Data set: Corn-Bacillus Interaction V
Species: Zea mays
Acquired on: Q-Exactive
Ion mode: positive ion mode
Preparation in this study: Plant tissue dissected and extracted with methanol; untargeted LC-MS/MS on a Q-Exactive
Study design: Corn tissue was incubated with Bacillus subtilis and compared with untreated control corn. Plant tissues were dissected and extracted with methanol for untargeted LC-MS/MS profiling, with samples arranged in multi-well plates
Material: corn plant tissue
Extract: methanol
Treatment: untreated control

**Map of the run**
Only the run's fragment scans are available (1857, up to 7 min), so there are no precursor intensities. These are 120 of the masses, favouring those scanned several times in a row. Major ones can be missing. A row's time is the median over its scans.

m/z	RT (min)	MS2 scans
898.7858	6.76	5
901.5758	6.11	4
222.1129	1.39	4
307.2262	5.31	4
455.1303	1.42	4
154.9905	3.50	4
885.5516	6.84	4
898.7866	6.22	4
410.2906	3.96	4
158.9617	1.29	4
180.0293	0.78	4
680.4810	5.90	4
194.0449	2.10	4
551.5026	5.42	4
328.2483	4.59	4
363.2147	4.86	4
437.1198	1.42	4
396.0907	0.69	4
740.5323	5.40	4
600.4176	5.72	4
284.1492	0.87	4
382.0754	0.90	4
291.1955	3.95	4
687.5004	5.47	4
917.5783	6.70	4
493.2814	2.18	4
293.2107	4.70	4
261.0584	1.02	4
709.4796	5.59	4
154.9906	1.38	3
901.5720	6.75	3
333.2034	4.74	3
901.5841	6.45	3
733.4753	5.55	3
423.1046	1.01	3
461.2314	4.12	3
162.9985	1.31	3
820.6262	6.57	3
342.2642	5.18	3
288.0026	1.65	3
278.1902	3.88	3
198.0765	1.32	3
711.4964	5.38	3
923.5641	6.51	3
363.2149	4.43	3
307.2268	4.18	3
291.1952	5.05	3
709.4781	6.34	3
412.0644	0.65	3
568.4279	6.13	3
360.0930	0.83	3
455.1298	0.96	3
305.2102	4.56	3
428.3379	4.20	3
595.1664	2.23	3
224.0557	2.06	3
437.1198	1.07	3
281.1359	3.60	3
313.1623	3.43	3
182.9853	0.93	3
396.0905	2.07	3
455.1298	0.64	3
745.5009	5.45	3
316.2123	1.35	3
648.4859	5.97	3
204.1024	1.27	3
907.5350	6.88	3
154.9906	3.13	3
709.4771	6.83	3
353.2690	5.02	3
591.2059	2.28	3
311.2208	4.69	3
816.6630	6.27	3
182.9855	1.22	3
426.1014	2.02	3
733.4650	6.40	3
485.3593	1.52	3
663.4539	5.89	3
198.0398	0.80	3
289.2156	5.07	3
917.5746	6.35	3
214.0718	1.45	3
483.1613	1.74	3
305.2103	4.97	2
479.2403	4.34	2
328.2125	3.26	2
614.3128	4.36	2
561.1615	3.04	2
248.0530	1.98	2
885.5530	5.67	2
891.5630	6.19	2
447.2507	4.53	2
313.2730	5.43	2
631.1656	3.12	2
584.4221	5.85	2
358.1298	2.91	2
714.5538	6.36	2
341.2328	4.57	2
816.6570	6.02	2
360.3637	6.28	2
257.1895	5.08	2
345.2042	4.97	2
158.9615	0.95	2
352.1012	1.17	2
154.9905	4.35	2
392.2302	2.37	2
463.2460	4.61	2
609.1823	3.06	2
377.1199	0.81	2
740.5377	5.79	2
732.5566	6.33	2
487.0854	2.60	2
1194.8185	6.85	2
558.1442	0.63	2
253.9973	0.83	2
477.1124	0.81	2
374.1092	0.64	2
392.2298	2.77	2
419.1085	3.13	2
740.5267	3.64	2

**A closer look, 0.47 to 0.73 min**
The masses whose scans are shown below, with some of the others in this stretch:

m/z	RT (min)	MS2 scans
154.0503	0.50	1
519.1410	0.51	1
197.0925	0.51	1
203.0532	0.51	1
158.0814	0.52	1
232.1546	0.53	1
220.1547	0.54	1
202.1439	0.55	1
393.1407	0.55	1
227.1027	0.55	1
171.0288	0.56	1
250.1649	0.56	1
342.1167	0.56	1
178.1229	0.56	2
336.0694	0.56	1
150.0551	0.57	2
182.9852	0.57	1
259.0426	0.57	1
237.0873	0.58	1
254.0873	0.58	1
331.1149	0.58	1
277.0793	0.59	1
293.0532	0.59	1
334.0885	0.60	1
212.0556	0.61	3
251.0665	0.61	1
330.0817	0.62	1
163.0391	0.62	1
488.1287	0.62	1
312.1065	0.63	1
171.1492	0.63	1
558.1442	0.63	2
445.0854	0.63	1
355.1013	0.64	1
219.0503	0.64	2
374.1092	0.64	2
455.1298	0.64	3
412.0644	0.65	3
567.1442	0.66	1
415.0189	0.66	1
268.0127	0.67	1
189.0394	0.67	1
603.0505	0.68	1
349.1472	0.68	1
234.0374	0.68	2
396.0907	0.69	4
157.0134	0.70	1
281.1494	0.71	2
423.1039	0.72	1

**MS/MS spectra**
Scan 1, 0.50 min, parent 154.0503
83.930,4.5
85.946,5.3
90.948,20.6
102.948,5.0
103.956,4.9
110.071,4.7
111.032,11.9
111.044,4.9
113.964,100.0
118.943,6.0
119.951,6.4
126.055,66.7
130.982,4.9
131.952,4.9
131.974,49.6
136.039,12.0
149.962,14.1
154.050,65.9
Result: Mass differences fit H2O to 136.039, CO to 126.055. Composition C7H8NO3+; not identified further. This scan alone may not settle the call. Some main peaks are unassigned, so the spectrum may be mixed.

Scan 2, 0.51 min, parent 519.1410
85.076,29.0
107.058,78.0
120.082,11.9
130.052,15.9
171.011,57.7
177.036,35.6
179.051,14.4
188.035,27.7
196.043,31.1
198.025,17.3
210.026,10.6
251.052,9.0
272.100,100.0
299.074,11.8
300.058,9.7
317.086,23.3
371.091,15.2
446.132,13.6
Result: Ion C19H27N4O11S+, likely [M+H]+ of C19H26N4O11S; structure open. This scan alone may not settle the call. Estimated probability 0.71.

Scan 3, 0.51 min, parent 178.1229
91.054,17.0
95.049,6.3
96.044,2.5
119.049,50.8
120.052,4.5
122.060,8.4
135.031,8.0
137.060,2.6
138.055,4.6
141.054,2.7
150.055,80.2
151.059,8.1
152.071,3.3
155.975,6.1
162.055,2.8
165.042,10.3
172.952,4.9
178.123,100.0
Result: Mass differences fit C4H8 to 122.060, C3H9N to 119.049. Ion C11H16NO+, likely [M+H]+ of C11H15NO; structure open.

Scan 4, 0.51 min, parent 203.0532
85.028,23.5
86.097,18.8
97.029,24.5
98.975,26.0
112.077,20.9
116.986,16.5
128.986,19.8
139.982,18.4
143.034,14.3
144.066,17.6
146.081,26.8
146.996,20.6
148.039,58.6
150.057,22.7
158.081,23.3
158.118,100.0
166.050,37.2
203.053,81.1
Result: By mass alone: 85.028 C4H5O2+. Formula: undetermined. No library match.

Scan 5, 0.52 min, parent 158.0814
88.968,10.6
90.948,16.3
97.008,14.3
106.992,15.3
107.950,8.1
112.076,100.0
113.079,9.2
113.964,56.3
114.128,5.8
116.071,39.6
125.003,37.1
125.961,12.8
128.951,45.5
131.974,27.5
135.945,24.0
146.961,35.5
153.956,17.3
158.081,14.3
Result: Mass differences fit C2H2O to 116.071, CH2O2 to 112.076. Ion C7H12NO3+, likely [M+H]+ of C7H11NO3; structure open. Some main peaks are unassigned, so the spectrum may be mixed.

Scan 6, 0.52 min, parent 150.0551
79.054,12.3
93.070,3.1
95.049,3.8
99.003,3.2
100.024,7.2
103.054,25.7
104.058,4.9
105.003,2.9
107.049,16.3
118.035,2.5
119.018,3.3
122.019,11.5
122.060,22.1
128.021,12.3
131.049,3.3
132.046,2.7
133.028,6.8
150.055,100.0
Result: Mass differences fit NH3 to 133.028, CO to 122.060, HNCO to 107.049. Composition C8H8NO2+; not identified further.

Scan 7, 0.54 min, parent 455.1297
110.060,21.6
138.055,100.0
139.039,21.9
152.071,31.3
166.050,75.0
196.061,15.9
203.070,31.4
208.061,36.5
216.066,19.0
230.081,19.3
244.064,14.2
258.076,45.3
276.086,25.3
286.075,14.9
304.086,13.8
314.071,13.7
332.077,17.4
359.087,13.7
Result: Ranked ion formulas (unconfirmed): C19H23N2O11+, score 0.35. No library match.

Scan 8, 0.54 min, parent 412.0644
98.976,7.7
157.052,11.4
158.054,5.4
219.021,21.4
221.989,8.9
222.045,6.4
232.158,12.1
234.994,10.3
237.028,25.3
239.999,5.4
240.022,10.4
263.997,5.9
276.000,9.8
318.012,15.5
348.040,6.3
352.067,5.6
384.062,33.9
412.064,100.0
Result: Best ion formula, uncertain: C15H19KNO10+. This ion alone may not settle the call.

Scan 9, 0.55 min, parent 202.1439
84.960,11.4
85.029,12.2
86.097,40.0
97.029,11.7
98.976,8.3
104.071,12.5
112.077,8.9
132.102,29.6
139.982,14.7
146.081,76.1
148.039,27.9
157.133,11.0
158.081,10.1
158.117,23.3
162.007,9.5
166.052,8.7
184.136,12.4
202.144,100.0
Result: Mass differences fit C4H8 to 146.081. Ion C10H20NO3+, likely [M+H]+ of C10H19NO3; structure open. Estimated probability 0.81.

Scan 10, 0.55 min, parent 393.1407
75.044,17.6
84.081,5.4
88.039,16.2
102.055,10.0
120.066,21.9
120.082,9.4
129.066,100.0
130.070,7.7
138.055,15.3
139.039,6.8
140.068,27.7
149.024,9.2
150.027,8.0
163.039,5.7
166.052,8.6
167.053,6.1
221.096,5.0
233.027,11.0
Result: By mass alone: 129.066 C5H9N2O2+, 120.066 C4H10NO3+, 102.055 C4H8NO2+, 88.039 C3H6NO2+, 75.044 C3H7O2+. Ranked ion formulas (unconfirmed): C20H20F3N2O3+, score 0.21. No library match.

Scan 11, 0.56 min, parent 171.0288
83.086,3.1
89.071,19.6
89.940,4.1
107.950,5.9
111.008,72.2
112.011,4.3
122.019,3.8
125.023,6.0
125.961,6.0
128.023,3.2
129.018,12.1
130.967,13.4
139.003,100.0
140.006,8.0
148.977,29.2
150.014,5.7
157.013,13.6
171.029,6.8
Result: Mass differences fit CH4O to 139.003, C2H2O to 129.018, C2H4O2 to 111.008. Ion C7H7O5+, likely [M+H]+ of C7H6O5; structure open. Estimated probability 0.83.
Structure candidates for C7H6O5 [M+H]+, most likely first: methyl 2-(2,5-dioxofuran-3-yl)acetate, COC(=O)CC1=CC(=O)OC1=O 0.35; other 0.65

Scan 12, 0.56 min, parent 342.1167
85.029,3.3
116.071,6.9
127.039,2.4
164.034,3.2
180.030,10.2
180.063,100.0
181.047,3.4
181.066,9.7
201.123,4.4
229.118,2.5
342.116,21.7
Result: Mass differences fit C6H10O5 to 180.063. Ion C13H21NNaO8+, likely [M+Na]+ of C13H21NO8; structure open. Estimated probability 0.82.

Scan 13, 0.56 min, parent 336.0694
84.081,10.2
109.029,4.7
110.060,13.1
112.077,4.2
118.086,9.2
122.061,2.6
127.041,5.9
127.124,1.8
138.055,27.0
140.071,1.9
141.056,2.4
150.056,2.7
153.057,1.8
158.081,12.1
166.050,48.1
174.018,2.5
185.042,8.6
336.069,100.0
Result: Best ion formula, uncertain: C13H15NNaO8+. This ion alone may not settle the call. Estimated probability 0.68.

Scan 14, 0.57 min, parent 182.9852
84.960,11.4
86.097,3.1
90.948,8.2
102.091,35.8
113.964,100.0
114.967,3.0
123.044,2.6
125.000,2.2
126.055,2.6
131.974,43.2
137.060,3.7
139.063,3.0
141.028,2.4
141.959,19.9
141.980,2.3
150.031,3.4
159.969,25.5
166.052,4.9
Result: Reads as inorganic or metal-containing ion. Estimated probability 0.80.

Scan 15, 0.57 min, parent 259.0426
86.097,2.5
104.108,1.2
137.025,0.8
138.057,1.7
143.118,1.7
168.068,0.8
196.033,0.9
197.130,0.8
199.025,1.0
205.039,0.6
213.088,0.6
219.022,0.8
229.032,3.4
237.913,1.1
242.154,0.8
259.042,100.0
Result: Mass differences fit CH2O to 229.032. Formula: undetermined. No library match.

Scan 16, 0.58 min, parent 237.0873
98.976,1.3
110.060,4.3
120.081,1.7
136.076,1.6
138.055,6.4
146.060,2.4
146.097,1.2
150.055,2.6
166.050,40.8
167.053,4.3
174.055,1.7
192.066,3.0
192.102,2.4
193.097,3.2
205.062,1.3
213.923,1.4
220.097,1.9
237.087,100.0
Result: Probably not a sample metabolite as such: calcium adduct ion, CaC5H17N4O4+. Estimated probability 0.54.

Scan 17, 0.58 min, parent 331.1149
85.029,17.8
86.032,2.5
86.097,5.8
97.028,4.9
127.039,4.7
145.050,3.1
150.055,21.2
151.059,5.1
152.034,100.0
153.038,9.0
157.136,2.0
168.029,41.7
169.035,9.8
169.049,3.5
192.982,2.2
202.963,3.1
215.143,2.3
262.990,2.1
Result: Ion C13H19N2O8+, likely [M+NH4]+ of C13H15NO8; structure open. Estimated probability 0.71.

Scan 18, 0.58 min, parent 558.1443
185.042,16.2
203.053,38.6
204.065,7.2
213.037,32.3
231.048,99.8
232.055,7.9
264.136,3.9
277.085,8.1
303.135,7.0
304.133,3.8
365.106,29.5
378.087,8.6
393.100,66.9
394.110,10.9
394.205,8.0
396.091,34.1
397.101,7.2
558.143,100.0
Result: Mass differences fit C6H10O5 to 396.091. Ion C21H29NNaO15+, likely [M+Na]+ of C21H29NO15; structure open. Estimated probability 0.77.

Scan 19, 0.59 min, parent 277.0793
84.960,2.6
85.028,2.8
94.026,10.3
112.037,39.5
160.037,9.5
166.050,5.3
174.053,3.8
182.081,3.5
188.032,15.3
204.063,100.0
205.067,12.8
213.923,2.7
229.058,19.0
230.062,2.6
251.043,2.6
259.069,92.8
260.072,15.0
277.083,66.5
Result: Mass differences fit H2O to 259.069. Ranked ion formulas (unconfirmed): C11H12F3N2O3+, score 0.11. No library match.

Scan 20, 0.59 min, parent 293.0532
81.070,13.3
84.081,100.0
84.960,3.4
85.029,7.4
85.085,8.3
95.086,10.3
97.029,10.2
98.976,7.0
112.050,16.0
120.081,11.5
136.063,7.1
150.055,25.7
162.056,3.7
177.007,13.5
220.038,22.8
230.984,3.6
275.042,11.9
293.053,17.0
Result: Mass differences fit H2O to 275.042. By mass alone: 97.029 C5H5O2+, 85.029 C4H5O2+, 84.081 C5H10N+, 81.070 C6H9+. Ranked ion formulas (unconfirmed): C9H14N2O7P+, score 0.67; C14H10N2NaO4+, score 0.09. Top candidate: [M+H]+ of C9H13N2O7P. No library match.

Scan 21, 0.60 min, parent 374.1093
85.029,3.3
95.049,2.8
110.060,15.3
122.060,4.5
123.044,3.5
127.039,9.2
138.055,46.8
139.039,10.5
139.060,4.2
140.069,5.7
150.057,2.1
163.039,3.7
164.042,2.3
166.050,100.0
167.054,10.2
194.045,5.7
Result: [M+H]+ of C15H19NO10; probably DIMBOA + O-Hex, COc1ccc2c(c1)OC(OC1OC(CO)C(O)C(O)C1O)C(=O)N2O or a near isomer. Estimated probability 0.72.

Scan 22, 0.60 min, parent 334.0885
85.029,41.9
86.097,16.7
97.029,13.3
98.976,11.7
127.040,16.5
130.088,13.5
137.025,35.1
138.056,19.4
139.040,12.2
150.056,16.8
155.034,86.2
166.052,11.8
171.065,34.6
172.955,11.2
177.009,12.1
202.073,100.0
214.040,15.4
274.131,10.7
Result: By mass alone: 138.056 C7H8NO2+, 127.040 C6H7O3+, 97.029 C5H5O2+, 86.097 C5H12N+, 85.029 C4H5O2+. Formula: undetermined. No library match.

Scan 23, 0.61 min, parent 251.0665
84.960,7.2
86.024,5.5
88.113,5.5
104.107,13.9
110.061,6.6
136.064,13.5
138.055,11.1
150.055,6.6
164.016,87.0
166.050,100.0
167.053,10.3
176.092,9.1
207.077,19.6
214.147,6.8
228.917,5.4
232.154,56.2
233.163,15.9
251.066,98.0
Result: Mass differences fit CO2 to 207.077. By mass alone: 86.024 C3H4NO2+. Formula: undetermined. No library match.

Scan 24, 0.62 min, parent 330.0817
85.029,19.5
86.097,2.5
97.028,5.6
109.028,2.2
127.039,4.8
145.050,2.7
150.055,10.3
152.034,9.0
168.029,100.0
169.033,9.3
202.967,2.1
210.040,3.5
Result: Mass differences fit C6H10O5 to 168.029. Ion C13H16NO9+, likely [M+H]+ of C13H15NO9; structure open. Estimated probability 0.82.

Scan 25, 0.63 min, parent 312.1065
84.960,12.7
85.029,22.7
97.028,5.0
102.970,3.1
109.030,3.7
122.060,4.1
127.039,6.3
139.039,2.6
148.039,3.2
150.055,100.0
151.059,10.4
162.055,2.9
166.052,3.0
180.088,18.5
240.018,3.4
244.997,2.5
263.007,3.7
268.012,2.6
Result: Best ion formula, uncertain: C14H18NO7+. Estimated probability 0.72.

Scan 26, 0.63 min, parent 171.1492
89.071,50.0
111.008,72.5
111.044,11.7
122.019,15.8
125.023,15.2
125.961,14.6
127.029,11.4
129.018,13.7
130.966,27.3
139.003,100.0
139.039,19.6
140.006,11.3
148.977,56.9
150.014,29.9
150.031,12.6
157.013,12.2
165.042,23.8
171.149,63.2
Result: Best ion formula, uncertain: C9H19N2O+. This spectrum alone may not be enough to confirm it. Some main peaks are unassigned, so the spectrum may be mixed.

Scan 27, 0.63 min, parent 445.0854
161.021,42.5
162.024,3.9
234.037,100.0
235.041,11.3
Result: Best ion formula, uncertain: C18H18N2NaO10+. Estimated probability 0.89.

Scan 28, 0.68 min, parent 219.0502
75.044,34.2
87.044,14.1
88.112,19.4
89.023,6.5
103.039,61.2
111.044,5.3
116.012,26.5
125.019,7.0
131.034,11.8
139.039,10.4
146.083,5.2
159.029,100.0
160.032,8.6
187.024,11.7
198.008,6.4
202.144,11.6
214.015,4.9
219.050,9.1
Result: Mass differences fit CH4O to 187.024, C2H4O2 to 159.029. Ion C8H11O7+, likely [M+H]+ of C8H10O7; structure open. Estimated probability 0.75.

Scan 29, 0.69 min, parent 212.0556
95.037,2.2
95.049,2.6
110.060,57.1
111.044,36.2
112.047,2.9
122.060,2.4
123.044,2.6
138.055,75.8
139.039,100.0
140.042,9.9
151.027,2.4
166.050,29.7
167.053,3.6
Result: Mass differences fit CH2O2 to 166.050, C2H2O3 to 138.055. [M+H]+ of C9H9NO5, probably DIMBOA, COc1ccc2c(c1)OC(O)C(=O)N2O. Estimated probability 0.74.
Structure candidates for C9H9NO5 [M+H]+, most likely first: DIMBOA, COc1ccc2c(c1)OC(O)C(=O)N2O 0.74; 2,5-dihydroxy-7-methoxy-4H-1,4-benzoxazin-3-one, COc1cc(O)c2c(c1)OC(O)C(=O)N2 0.03; other 0.23

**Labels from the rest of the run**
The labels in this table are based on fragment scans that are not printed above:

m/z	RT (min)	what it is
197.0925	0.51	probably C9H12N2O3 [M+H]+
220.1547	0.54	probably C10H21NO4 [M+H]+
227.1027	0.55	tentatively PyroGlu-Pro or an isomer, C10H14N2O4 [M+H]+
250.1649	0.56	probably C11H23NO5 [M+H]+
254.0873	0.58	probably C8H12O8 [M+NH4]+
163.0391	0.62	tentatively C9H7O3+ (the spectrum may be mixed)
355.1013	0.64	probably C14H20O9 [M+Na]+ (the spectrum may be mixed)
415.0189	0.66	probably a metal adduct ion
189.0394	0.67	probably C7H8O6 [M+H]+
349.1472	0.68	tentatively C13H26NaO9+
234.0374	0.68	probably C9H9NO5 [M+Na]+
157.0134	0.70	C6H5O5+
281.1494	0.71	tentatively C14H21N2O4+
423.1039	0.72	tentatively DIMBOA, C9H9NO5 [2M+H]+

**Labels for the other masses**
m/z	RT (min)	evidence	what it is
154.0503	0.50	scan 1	probably C7H8NO3+ (the spectrum may be mixed)
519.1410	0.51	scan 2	probably C19H26N4O11S [M+H]+
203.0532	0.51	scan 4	unknown
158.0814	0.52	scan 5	probably C7H11NO3 [M+H]+ (the spectrum may be mixed)
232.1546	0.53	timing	probably [M+H-H2O]+ of the molecule that gives 250.1649 (C11H23NO5)
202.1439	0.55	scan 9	probably C10H19NO3 [M+H]+
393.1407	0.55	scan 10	unknown
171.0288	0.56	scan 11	probably C7H6O5 [M+H]+
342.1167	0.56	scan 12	probably C13H21NO8 [M+Na]+
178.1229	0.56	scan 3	probably C11H15NO [M+H]+
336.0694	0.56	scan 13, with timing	probably [M+Na]+ of the molecule that gives 331.1149 (C13H15NO8)
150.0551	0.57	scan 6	probably C8H8NO2+
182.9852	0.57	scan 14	probably an inorganic or metal-containing ion
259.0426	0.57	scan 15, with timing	probably [M+Na]+ of the molecule that gives 254.0873 (C8H12O8)
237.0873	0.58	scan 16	probably a calcium adduct ion
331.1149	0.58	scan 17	probably C13H15NO8 [M+NH4]+
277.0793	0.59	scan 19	unknown
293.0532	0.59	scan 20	unknown
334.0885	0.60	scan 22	unknown
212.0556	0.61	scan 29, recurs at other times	likely DIMBOA, C9H9NO5 [M+H]+ (perhaps background, or a peak's tail)
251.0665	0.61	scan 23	unknown
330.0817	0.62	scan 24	probably C13H15NO9 [M+H]+
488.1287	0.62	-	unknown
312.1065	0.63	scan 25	tentatively C14H18NO7+
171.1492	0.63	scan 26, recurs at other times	tentatively C9H19N2O+ (the spectrum may be mixed) (perhaps background, or a peak's tail)
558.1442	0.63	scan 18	probably C21H29NO15 [M+Na]+
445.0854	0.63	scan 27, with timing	probably [2M+Na]+ of the molecule that gives 234.0374 (C9H9NO5)
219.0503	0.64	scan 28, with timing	probably [M+H-H2O]+ of the molecule that gives 254.0873 (C8H12O8)
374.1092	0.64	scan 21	likely DIMBOA + O-Hex or an isomer, C15H19NO10 [M+H]+
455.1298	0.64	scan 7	unknown
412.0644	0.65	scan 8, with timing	probably [M+K]+ of the molecule that gives 374.1092 (likely DIMBOA + O-Hex or an isomer)
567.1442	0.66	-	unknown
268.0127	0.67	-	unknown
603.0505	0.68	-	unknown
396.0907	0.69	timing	probably [M+Na]+ of the molecule that gives 374.1092 (likely DIMBOA + O-Hex or an isomer)

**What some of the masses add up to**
- At 0.56 min, 2 masses probably come from one molecule, C11H23NO5: 250.1649 [M+H]+ and 232.1546 [M+H-H2O]+.
- At 0.58 min, 3 masses probably come from one molecule, C8H12O8: 254.0873 [M+NH4]+, 259.0426 [M+Na]+ and 219.0503 [M+H-H2O]+.
- At 0.58 min, 2 masses probably come from one molecule, C13H15NO8: 331.1149 [M+NH4]+ and 336.0694 [M+Na]+.
- At 0.64 min, 3 masses probably come from one molecule, likely DIMBOA + O-Hex or an isomer (C15H19NO10): 374.1092 [M+H]+, 396.0907 [M+Na]+ and 412.0644 [M+K]+.
- At 0.68 min, 2 masses probably come from one molecule, C9H9NO5: 234.0374 [M+Na]+ and 445.0854 [2M+Na]+.